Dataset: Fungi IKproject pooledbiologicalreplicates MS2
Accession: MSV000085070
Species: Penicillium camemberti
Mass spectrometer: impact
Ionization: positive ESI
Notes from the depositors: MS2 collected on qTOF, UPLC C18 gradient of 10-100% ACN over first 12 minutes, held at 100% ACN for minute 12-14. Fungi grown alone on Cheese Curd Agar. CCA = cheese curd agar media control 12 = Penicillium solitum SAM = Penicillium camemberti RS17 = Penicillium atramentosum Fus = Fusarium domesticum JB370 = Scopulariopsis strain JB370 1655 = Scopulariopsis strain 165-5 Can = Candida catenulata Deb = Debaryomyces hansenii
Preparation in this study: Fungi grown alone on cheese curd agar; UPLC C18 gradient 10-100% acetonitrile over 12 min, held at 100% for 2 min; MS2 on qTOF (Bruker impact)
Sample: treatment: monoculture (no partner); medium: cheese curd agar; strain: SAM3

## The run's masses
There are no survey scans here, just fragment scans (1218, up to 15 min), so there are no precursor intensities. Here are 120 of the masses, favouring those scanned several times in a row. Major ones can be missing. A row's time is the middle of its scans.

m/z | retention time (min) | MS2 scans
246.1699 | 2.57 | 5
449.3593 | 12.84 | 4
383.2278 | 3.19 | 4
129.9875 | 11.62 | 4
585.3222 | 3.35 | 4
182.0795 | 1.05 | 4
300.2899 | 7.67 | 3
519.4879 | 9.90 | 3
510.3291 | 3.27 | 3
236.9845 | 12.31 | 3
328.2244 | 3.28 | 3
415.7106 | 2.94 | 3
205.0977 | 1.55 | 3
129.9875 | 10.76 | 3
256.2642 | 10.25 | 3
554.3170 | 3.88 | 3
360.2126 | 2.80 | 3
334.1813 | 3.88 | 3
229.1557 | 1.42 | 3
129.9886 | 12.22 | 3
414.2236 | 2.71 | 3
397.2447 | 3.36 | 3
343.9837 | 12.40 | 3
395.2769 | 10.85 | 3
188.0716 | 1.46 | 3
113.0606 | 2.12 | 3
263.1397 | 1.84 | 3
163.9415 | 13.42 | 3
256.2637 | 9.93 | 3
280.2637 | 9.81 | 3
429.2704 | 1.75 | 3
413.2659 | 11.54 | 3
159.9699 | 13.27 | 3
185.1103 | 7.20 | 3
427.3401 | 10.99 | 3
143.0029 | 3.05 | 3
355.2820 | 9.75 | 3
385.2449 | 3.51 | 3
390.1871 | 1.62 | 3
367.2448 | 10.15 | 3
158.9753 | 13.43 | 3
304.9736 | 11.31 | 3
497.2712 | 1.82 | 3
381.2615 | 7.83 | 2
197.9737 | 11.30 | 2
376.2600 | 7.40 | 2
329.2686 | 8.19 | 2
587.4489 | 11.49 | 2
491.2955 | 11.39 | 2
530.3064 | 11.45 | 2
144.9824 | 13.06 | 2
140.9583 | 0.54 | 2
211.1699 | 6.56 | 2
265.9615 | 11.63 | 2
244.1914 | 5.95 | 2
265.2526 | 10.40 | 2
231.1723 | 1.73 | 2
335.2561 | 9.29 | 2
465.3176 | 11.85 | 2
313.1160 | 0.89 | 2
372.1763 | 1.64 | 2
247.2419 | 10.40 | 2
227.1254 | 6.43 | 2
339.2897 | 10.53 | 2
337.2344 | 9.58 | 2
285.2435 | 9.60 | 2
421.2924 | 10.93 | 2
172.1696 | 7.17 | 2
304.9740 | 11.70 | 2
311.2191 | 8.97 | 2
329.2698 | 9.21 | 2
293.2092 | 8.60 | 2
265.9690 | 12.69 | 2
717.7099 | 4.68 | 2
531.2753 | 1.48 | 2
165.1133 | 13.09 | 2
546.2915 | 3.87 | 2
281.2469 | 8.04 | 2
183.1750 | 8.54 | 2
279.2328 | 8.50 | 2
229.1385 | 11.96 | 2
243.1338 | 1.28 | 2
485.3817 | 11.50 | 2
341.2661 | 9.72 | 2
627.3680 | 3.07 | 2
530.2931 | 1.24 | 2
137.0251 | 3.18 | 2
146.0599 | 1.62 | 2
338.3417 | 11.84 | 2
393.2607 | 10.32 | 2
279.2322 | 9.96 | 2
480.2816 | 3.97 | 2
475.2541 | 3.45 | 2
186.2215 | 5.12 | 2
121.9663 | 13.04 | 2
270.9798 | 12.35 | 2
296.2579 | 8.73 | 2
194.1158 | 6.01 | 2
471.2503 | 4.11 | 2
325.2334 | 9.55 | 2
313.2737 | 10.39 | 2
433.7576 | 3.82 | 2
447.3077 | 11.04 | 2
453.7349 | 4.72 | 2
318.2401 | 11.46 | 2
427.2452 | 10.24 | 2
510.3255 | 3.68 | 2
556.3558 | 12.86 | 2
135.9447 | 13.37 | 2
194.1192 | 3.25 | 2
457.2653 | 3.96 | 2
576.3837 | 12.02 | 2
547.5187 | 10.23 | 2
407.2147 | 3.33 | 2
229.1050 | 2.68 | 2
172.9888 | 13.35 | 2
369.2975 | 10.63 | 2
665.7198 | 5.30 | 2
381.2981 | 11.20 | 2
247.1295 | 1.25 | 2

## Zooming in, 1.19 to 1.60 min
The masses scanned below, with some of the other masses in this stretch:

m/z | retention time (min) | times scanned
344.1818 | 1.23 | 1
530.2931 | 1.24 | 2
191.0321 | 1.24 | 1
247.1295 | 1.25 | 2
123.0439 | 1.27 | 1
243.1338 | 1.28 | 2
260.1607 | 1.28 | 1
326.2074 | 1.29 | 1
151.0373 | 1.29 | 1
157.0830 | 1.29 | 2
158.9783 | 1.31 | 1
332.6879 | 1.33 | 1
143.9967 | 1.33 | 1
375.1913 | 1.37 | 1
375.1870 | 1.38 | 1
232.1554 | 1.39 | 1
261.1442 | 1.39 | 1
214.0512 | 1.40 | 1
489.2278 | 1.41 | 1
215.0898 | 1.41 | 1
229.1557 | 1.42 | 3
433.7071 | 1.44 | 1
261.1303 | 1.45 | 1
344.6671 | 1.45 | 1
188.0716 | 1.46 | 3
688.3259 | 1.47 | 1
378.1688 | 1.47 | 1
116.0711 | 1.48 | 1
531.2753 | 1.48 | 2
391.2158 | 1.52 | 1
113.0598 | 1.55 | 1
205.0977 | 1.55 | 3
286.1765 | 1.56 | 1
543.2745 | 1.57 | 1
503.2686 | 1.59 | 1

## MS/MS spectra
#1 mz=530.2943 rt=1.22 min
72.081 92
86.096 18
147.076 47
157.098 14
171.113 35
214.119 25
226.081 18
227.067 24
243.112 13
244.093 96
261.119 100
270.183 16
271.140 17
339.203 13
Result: Tentatively CCC(C)C(N)C(=O)NCC(=O)NC(C(=O)NC(CC(N)=O)C(=O)NC(CCC(N)=O)C(=O)O)C(C)C or a related isomer (C22H39N7O8, [M+H]+).
Peak formulas, by exact mass: 72.081 = C4H10N+; 86.096 = C5H12N+; 157.098 = C7H13N2O2+; 171.113 = C8H15N2O2+; 214.119 = C9H16N3O3+; 244.093 = C9H14N3O5+; 270.183 = C13H24N3O3+
Possible structures for C22H39N7O8 [M+H]+ (probability): 0.11 CCC(C)C(N)C(=O)NCC(=O)NC(C(=O)NC(CC(N)=O)C(=O)NC(CCC(N)=O)C(=O)O)C(C)C; 0.03 CC(C)CC(N)C(=O)NCC(=O)NC(C(=O)NC(CC(N)=O)C(=O)NC(CCC(N)=O)C(=O)O)C(C)C (in silico); 0.86 not listed

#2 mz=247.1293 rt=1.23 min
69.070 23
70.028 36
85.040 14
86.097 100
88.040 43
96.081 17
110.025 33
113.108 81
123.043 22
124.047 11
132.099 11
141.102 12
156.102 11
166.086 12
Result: C10H19N2O5+; most likely C10H18N2O5 as [M+H]+. No structure assigned.
Peak formulas, by exact mass: 69.070 = C5H9+ (loss of C5H10N2O5); 70.028 = C3H4NO+ (loss of C7H15NO4); 85.040 = C3H5N2O+ (loss of C7H14O4); 86.097 = C5H12N+ (loss of C5H7NO5); 88.040 = C3H6NO2+ (loss of C7H13NO3); 96.081 = C6H10N+ (loss of C4H9NO5); 110.025 = C5H4NO2+; 113.108 = C6H13N2+ (loss of C4H6O5); 141.102 = C7H13N2O+ (loss of C3H6O4); 156.102 = C8H14NO2+ (loss of C2H5NO3); 166.086 = C9H12NO2+
Possible structures for C10H18N2O5 [M+H]+ (probability): 0.14 aspartylleucine, CC(C)CC(NC(=O)C(N)CC(=O)O)C(=O)O; 0.13 Asp-Ile, CCC(C)C(NC(=O)C(N)CC(=O)O)C(=O)O; 0.05 Leu-Asp, CC(C)CC(N)C(=O)NC(CC(=O)O)C(=O)O; 0.05 2-[(2-amino-3-carboxypropanoyl)amino]hexanoic acid, CCCCC(NC(=O)C(N)CC(=O)O)C(=O)O; 0.63 not listed

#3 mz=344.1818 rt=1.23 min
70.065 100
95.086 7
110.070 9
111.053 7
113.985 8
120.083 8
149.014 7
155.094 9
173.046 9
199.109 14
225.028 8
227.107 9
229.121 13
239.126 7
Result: Fragments with one fitting formula: 95.086 C7H11+, 70.065 C4H8N+. Often a marker: 70.065 (proline immonium); isomers are possible. Candidate ion formulas, none certain: C15H26N3O6+, score 0.17. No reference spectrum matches.

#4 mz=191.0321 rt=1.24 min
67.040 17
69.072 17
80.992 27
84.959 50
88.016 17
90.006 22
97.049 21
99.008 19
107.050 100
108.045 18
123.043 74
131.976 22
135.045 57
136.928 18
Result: Best ion formula, uncertain: C8H8NaO4+. Some main peaks are unassigned, so the spectrum may be mixed.

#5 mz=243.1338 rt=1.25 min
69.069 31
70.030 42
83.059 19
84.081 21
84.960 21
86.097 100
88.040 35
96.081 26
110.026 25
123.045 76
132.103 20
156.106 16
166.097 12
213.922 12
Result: C11H19N2O4+; most likely C11H18N2O4 as [M+H]+. No structure assigned. Likely class: Carboxylic acids and derivatives.
Peak formulas, by exact mass: 69.069 = C5H9+ (loss of C6H10N2O4); 70.030 = C3H4NO+ (loss of C8H15NO3); 84.081 = C5H10N+ (loss of C6H9NO4); 86.097 = C5H12N+ (loss of C6H7NO4); 88.040 = C3H6NO2+ (loss of C8H13NO2); 96.081 = C6H10N+ (loss of C5H9NO4); 123.045 = C7H7O2+ (loss of C4H12N2O2); 132.103 = C6H14NO2+ (loss of C5H5NO2)

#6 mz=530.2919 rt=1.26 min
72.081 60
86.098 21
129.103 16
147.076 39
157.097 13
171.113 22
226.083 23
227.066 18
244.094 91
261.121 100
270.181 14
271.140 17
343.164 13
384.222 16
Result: Tentatively CCC(C)C(N)C(=O)NCC(=O)NC(C(=O)NC(CC(N)=O)C(=O)NC(CCC(N)=O)C(=O)O)C(C)C or a related isomer (C22H39N7O8, [M+H]+). Likely class: Polypeptides.
Peak formulas, by exact mass: 72.081 = C4H10N+; 86.098 = C5H12N+; 129.103 = C6H13N2O+; 147.076 = C5H11N2O3+; 157.097 = C7H13N2O2+; 171.113 = C8H15N2O2+; 227.066 = C9H11N2O5+; 261.121 = C9H17N4O5+; 270.181 = C13H24N3O3+; 384.222 = C12H30N7O7+ (loss of C10H10O)
Possible structures for C22H39N7O8 [M+H]+ (probability): 0.11 CCC(C)C(N)C(=O)NCC(=O)NC(C(=O)NC(CC(N)=O)C(=O)NC(CCC(N)=O)C(=O)O)C(C)C; 0.03 CC(C)CC(N)C(=O)NCC(=O)NC(C(=O)NC(CC(N)=O)C(=O)NC(CCC(N)=O)C(=O)O)C(C)C (in silico); 0.86 not listed

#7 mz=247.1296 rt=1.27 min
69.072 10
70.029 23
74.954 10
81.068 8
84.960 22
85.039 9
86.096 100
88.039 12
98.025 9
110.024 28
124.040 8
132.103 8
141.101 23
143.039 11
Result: Best ion formula, uncertain: C10H19N2O5+.
Peak formulas, by exact mass: 70.029 = C3H4NO+ (loss of C7H15NO4); 86.096 = C5H12N+ (loss of C5H7NO5); 88.039 = C3H6NO2+ (loss of C7H13NO3); 98.025 = C4H4NO2+ (loss of C6H15NO3); 110.024 = C5H4NO2+; 124.040 = C6H6NO2+; 132.103 = C6H14NO2+ (loss of C4H5NO3)
Possible structures for C10H18N2O5 [M+H]+ (probability): 0.14 Leu-Asp, CC(C)CC(N)C(=O)NC(CC(=O)O)C(=O)O; 0.11 Asp-Ile, CCC(C)C(NC(=O)C(N)CC(=O)O)C(=O)O; 0.06 aspartylleucine, CC(C)CC(NC(=O)C(N)CC(=O)O)C(=O)O; 0.69 not listed

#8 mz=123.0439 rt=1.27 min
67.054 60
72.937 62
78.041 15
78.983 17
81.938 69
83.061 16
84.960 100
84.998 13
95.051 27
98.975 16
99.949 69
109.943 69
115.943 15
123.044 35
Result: Best ion formula, uncertain: C7H7O2+. Some main peaks are unassigned, so the spectrum may be mixed.

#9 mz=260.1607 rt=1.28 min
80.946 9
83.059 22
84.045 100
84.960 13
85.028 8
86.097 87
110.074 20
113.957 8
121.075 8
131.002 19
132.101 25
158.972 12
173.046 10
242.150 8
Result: C11H22N3O4+; most likely C11H21N3O4 as [M+H]+. No structure assigned. Likely class: Carboxylic acids and derivatives.
Peak formulas, by exact mass: 84.045 = C4H6NO+ (loss of C7H16N2O3); 85.028 = C4H5O2+ (loss of C7H17N3O2); 86.097 = C5H12N+ (loss of C6H10N2O4); 121.075 = C7H9N2+; 242.150 = C11H20N3O3+ (loss of H2O)

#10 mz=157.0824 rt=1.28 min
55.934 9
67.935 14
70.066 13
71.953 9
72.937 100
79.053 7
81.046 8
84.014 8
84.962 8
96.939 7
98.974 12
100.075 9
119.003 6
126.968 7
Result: No formula scored well. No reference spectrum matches.

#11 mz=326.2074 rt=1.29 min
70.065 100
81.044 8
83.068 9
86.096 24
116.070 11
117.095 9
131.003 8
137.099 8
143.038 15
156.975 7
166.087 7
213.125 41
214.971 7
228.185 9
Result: C16H28N3O4+; most likely C16H27N3O4 as [M+H]+. No structure assigned.
Peak formulas, by exact mass: 70.065 = C4H8N+; 86.096 = C5H12N+; 166.087 = C9H12NO2+ (loss of C7H16N2O2); 213.125 = C10H17N2O3+ (loss of C6H11NO)
Possible structures for C16H27N3O4 [M+H]+ (probability): 0.31 Ile-Pro-Pro, CCC(C)C(N)C(=O)N1CCCC1C(=O)N1CCCC1C(=O)O; 0.27 Leu-Pro-Pro, CC(C)CC(N)C(=O)N1CCCC1C(=O)N1CCCC1C(=O)O; 0.05 Pro-Pro-Ile, CCC(C)C(NC(=O)C1CCCN1C(=O)C1CCCN1)C(=O)O; 0.03 Pro-Ile-Pro, CCC(C)C(NC(=O)C1CCCN1)C(=O)N1CCCC1C(=O)O; 0.34 not listed

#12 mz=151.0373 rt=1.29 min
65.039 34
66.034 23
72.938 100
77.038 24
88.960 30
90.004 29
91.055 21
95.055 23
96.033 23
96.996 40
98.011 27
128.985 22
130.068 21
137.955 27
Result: Losses from the precursor: C2H2O3 to 77.038. Fragments with one fitting formula: 77.038 C6H5+, 65.039 C5H5+. No formula scored well. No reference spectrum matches.

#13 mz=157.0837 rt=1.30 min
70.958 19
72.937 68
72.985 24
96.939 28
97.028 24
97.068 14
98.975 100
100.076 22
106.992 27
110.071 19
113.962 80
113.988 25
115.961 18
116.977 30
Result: Fragments with one fitting formula: 110.071 C5H8N3+. Often a marker: 110.071 (histidine immonium); isomers are possible. No formula scored well. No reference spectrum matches.

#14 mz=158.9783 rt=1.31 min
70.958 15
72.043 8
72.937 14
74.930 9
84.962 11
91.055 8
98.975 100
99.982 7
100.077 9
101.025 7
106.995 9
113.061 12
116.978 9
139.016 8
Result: No formula scored well. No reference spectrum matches.

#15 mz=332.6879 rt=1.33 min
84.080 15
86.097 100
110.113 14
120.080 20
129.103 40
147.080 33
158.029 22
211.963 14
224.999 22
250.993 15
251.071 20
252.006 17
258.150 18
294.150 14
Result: Fragments with one fitting formula: 129.103 C6H13N2O+, 86.097 C5H12N+, 84.080 C5H10N+. Often a marker: 86.097 (leucine or isoleucine immonium), 84.080 (lysine or pipecolate immonium); isomers are possible. No formula scored well. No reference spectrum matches.

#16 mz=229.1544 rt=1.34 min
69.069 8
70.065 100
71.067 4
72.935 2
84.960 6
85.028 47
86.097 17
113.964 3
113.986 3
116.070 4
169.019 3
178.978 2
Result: C11H21N2O3+; most likely C11H20N2O3 as [M+H]+. No structure assigned. A better scan would help confirm this.
Peak formulas, by exact mass: 69.069 = C5H9+ (loss of C6H12N2O3); 70.065 = C4H8N+ (loss of C7H13NO3); 85.028 = C4H5O2+ (loss of C7H16N2O); 86.097 = C5H12N+ (loss of C6H9NO3)

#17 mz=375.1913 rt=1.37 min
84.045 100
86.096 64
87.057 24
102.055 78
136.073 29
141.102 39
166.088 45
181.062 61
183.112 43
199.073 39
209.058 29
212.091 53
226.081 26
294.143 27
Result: C20H27N2O5+; most likely C20H26N2O5 as [M+H]+. No structure assigned.
Peak formulas, by exact mass: 84.045 = C4H6NO+; 86.096 = C5H12N+; 87.057 = C3H7N2O+; 102.055 = C4H8NO2+; 141.102 = C7H13N2O+; 166.088 = C9H12NO2+; 181.062 = C8H9N2O3+ (loss of C12H18O2); 183.112 = C9H15N2O2+ (loss of C11H12O3); 199.073 = C8H11N2O4+ (loss of C12H16O); 209.058 = C9H9N2O4+ (loss of C11H18O)

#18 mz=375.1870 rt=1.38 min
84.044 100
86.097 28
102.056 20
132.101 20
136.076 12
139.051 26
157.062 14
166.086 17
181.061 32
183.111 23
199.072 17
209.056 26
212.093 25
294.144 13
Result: Fragments with one fitting formula: 86.097 C5H12N+. Often a marker: 86.097 (leucine or isoleucine immonium); isomers are possible. No formula scored well. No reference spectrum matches.

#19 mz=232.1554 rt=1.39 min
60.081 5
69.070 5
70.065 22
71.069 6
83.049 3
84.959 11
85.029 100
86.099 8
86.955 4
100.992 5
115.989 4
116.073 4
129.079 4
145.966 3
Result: Composition C11H22NO4+; not identified further.
Peak formulas, by exact mass: 60.081 = C3H10N+ (loss of C8H12O4); 69.070 = C5H9+ (loss of C6H13NO4); 70.065 = C4H8N+ (loss of C7H14O4); 85.029 = C4H5O2+ (loss of C7H17NO2)

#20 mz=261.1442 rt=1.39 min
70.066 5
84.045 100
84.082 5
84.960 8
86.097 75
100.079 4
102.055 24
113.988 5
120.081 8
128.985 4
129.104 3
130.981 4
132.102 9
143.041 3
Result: C11H21N2O5+; most likely C11H20N2O5 as [M+H]+. No structure assigned.
Peak formulas, by exact mass: 70.066 = C4H8N+ (loss of C7H13NO5); 84.045 = C4H6NO+ (loss of C7H15NO4); 84.082 = C5H10N+ (loss of C6H11NO5); 86.097 = C5H12N+ (loss of C6H9NO5); 102.055 = C4H8NO2+ (loss of C7H13NO3); 120.081 = C8H10N+; 132.102 = C6H14NO2+ (loss of C5H7NO3)
Possible structures for C11H20N2O5 [M+H]+ (probability): 0.21 Glu-Leu, CC(C)CC(NC(=O)C(N)CCC(=O)O)C(=O)O; 0.07 gamma-Glu-Ile, CCC(C)C(NC(=O)CCC(N)C(=O)O)C(=O)O; 0.04 gamma-Glutamylleucine, CC(C)CC(NC(=O)CCC(N)C(=O)O)C(=O)O; 0.68 not listed

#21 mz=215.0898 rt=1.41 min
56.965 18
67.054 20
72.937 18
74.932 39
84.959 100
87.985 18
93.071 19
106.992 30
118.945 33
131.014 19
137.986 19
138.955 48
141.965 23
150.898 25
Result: No formula scored well. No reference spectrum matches.

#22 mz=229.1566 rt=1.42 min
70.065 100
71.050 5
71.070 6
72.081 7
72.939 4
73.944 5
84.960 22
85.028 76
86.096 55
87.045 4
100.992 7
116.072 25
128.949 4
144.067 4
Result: Fragments with one fitting formula: 116.072 C5H10NO2+, 85.028 C4H5O2+. No formula scored well. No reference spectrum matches.

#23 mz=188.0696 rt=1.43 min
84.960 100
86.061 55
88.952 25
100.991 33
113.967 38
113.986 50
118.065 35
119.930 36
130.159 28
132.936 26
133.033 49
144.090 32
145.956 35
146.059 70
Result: Composition C11H10NO2+; not identified further. A better scan would help confirm this. Some main peaks are unassigned, so the spectrum may be mixed.

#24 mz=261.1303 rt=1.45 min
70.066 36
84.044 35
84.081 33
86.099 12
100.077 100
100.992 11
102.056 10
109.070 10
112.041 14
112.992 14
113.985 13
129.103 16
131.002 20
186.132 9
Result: Fragments with one fitting formula: 84.044 C4H6NO+. Often a marker: 84.044 (glutamate or glutamine fragment); isomers are possible. No formula scored well. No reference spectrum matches.

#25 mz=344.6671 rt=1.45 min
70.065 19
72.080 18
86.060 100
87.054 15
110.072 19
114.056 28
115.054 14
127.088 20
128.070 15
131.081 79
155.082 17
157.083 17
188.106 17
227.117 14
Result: Fragments with one fitting formula: 131.081 C5H11N2O2+, 127.088 C6H11N2O+, 115.054 C9H7+, 114.056 C5H8NO2+, 86.060 C4H8NO+, 70.065 C4H8N+. Often a marker: 70.065 (proline immonium); isomers are possible. No formula scored well. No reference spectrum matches.

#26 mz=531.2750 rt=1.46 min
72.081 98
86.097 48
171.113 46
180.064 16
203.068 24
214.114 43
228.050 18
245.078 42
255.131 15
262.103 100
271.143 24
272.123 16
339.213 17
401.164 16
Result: C22H39N6O9+; most likely C22H38N6O9 as [M+H]+. No structure assigned. A better scan would help confirm this.
Peak formulas, by exact mass: 72.081 = C4H10N+; 86.097 = C5H12N+; 171.113 = C8H15N2O2+; 255.131 = C7H19N4O6+; 262.103 = C9H16N3O6+

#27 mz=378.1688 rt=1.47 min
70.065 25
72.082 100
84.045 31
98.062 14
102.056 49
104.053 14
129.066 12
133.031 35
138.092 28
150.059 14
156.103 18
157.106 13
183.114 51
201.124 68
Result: Best ion formula, uncertain: C15H28N3O6S+.
Peak formulas, by exact mass: 70.065 = C4H8N+; 72.082 = C4H10N+; 84.045 = C4H6NO+; 102.056 = C4H8NO2+; 104.053 = C4H10NS+; 129.066 = C5H9N2O2+; 133.031 = C5H9O2S+; 138.092 = C8H12NO+; 150.059 = C5H12NO2S+; 156.103 = C8H14NO2+; 183.114 = C9H15N2O2+ (loss of C6H13NO4S); 201.124 = C9H17N2O3+ (loss of C6H11NO3S)
Possible structures for C15H27N3O6S [M+H]+ (probability): 0.21 Glu-Val-Met, CSCCC(NC(=O)C(NC(=O)C(N)CCC(=O)O)C(C)C)C(=O)O; 0.11 Val-Glu-Met, CSCCC(NC(=O)C(CCC(=O)O)NC(=O)C(N)C(C)C)C(=O)O; 0.68 not listed

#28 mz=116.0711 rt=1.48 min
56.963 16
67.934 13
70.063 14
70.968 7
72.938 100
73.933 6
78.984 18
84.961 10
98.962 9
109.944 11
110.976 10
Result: Best ion formula, uncertain: C5H10NO2+. Some main peaks are unassigned, so the spectrum may be mixed.

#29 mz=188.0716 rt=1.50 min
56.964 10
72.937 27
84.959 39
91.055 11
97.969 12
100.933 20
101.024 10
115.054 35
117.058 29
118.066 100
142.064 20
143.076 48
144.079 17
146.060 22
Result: Composition C11H10NO2+; not identified further.
Peak formulas, by exact mass: 91.055 = C7H7+ (loss of C4H3NO2); 115.054 = C9H7+ (loss of C2H3NO2); 117.058 = C8H7N+•; 118.066 = C8H8N+ (loss of C3H2O2); 146.060 = C9H8NO+ (loss of C2H2O)

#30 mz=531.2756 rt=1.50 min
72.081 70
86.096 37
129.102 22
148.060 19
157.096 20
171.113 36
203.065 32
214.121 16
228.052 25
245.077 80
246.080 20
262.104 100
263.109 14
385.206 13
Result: C22H39N6O9+; most likely C22H38N6O9 as [M+H]+. No structure assigned.
Peak formulas, by exact mass: 72.081 = C4H10N+; 86.096 = C5H12N+; 129.102 = C6H13N2O+; 148.060 = C5H10NO4+; 171.113 = C8H15N2O2+; 203.065 = C5H9N5O4+•; 245.077 = C9H13N2O6+; 262.104 = C9H16N3O6+; 385.206 = C12H29N6O8+ (loss of C10H10O)

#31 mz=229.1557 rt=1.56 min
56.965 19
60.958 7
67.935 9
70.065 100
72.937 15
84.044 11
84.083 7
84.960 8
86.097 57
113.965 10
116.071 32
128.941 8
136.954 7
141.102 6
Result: C11H21N2O3+; most likely C11H20N2O3 as [M+H]+. No structure assigned.
Peak formulas, by exact mass: 70.065 = C4H8N+ (loss of C7H13NO3); 84.044 = C4H6NO+ (loss of C7H15NO2); 86.097 = C5H12N+ (loss of C6H9NO3); 116.071 = C5H10NO2+ (loss of C6H11NO); 141.102 = C7H13N2O+ (loss of C4H8O2)

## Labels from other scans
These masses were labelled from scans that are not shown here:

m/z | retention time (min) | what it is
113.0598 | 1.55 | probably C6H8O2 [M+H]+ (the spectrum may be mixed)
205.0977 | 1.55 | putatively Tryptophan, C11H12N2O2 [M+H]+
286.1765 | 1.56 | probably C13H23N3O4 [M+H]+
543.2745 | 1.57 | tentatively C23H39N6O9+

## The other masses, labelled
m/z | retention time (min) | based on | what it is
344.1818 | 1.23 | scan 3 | no label
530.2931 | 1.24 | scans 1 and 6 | tentatively CCC(C)C(N)C(=O)NCC(=O)NC(C(=O)NC(CC(N)=O)C(=O)NC(CCC(N)=O)C(=O)O)C(C)C or an isomer, C22H39N7O8 [M+H]+
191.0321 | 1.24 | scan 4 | tentatively C8H8NaO4+ (the spectrum may be mixed)
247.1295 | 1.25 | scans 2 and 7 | probably C10H18N2O5 [M+H]+
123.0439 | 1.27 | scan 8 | tentatively C7H7O2+ (the spectrum may be mixed)
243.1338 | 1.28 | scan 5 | probably C11H18N2O4 [M+H]+
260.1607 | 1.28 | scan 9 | probably C11H21N3O4 [M+H]+
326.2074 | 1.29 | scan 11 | probably C16H27N3O4 [M+H]+
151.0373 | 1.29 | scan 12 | no label
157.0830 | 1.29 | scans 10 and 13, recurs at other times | no label (perhaps background, or a peak's tail)
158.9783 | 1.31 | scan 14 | no label
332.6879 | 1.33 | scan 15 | no label
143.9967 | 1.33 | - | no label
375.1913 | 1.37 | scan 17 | probably C20H26N2O5 [M+H]+
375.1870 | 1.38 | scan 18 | no label
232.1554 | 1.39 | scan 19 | C11H22NO4+
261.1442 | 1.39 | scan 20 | probably C11H20N2O5 [M+H]+
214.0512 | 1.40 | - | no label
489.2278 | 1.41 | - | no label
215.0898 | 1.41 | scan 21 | no label
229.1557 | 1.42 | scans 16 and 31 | probably C11H20N2O3 [M+H]+
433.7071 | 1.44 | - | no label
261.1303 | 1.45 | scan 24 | no label
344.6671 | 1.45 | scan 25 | no label
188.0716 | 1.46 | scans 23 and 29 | probably C11H10NO2+ (the spectrum may be mixed)
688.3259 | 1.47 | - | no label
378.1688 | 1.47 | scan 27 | tentatively C15H28N3O6S+
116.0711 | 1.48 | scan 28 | tentatively C5H10NO2+ (the spectrum may be mixed)
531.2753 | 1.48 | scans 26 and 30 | probably C22H38N6O9 [M+H]+
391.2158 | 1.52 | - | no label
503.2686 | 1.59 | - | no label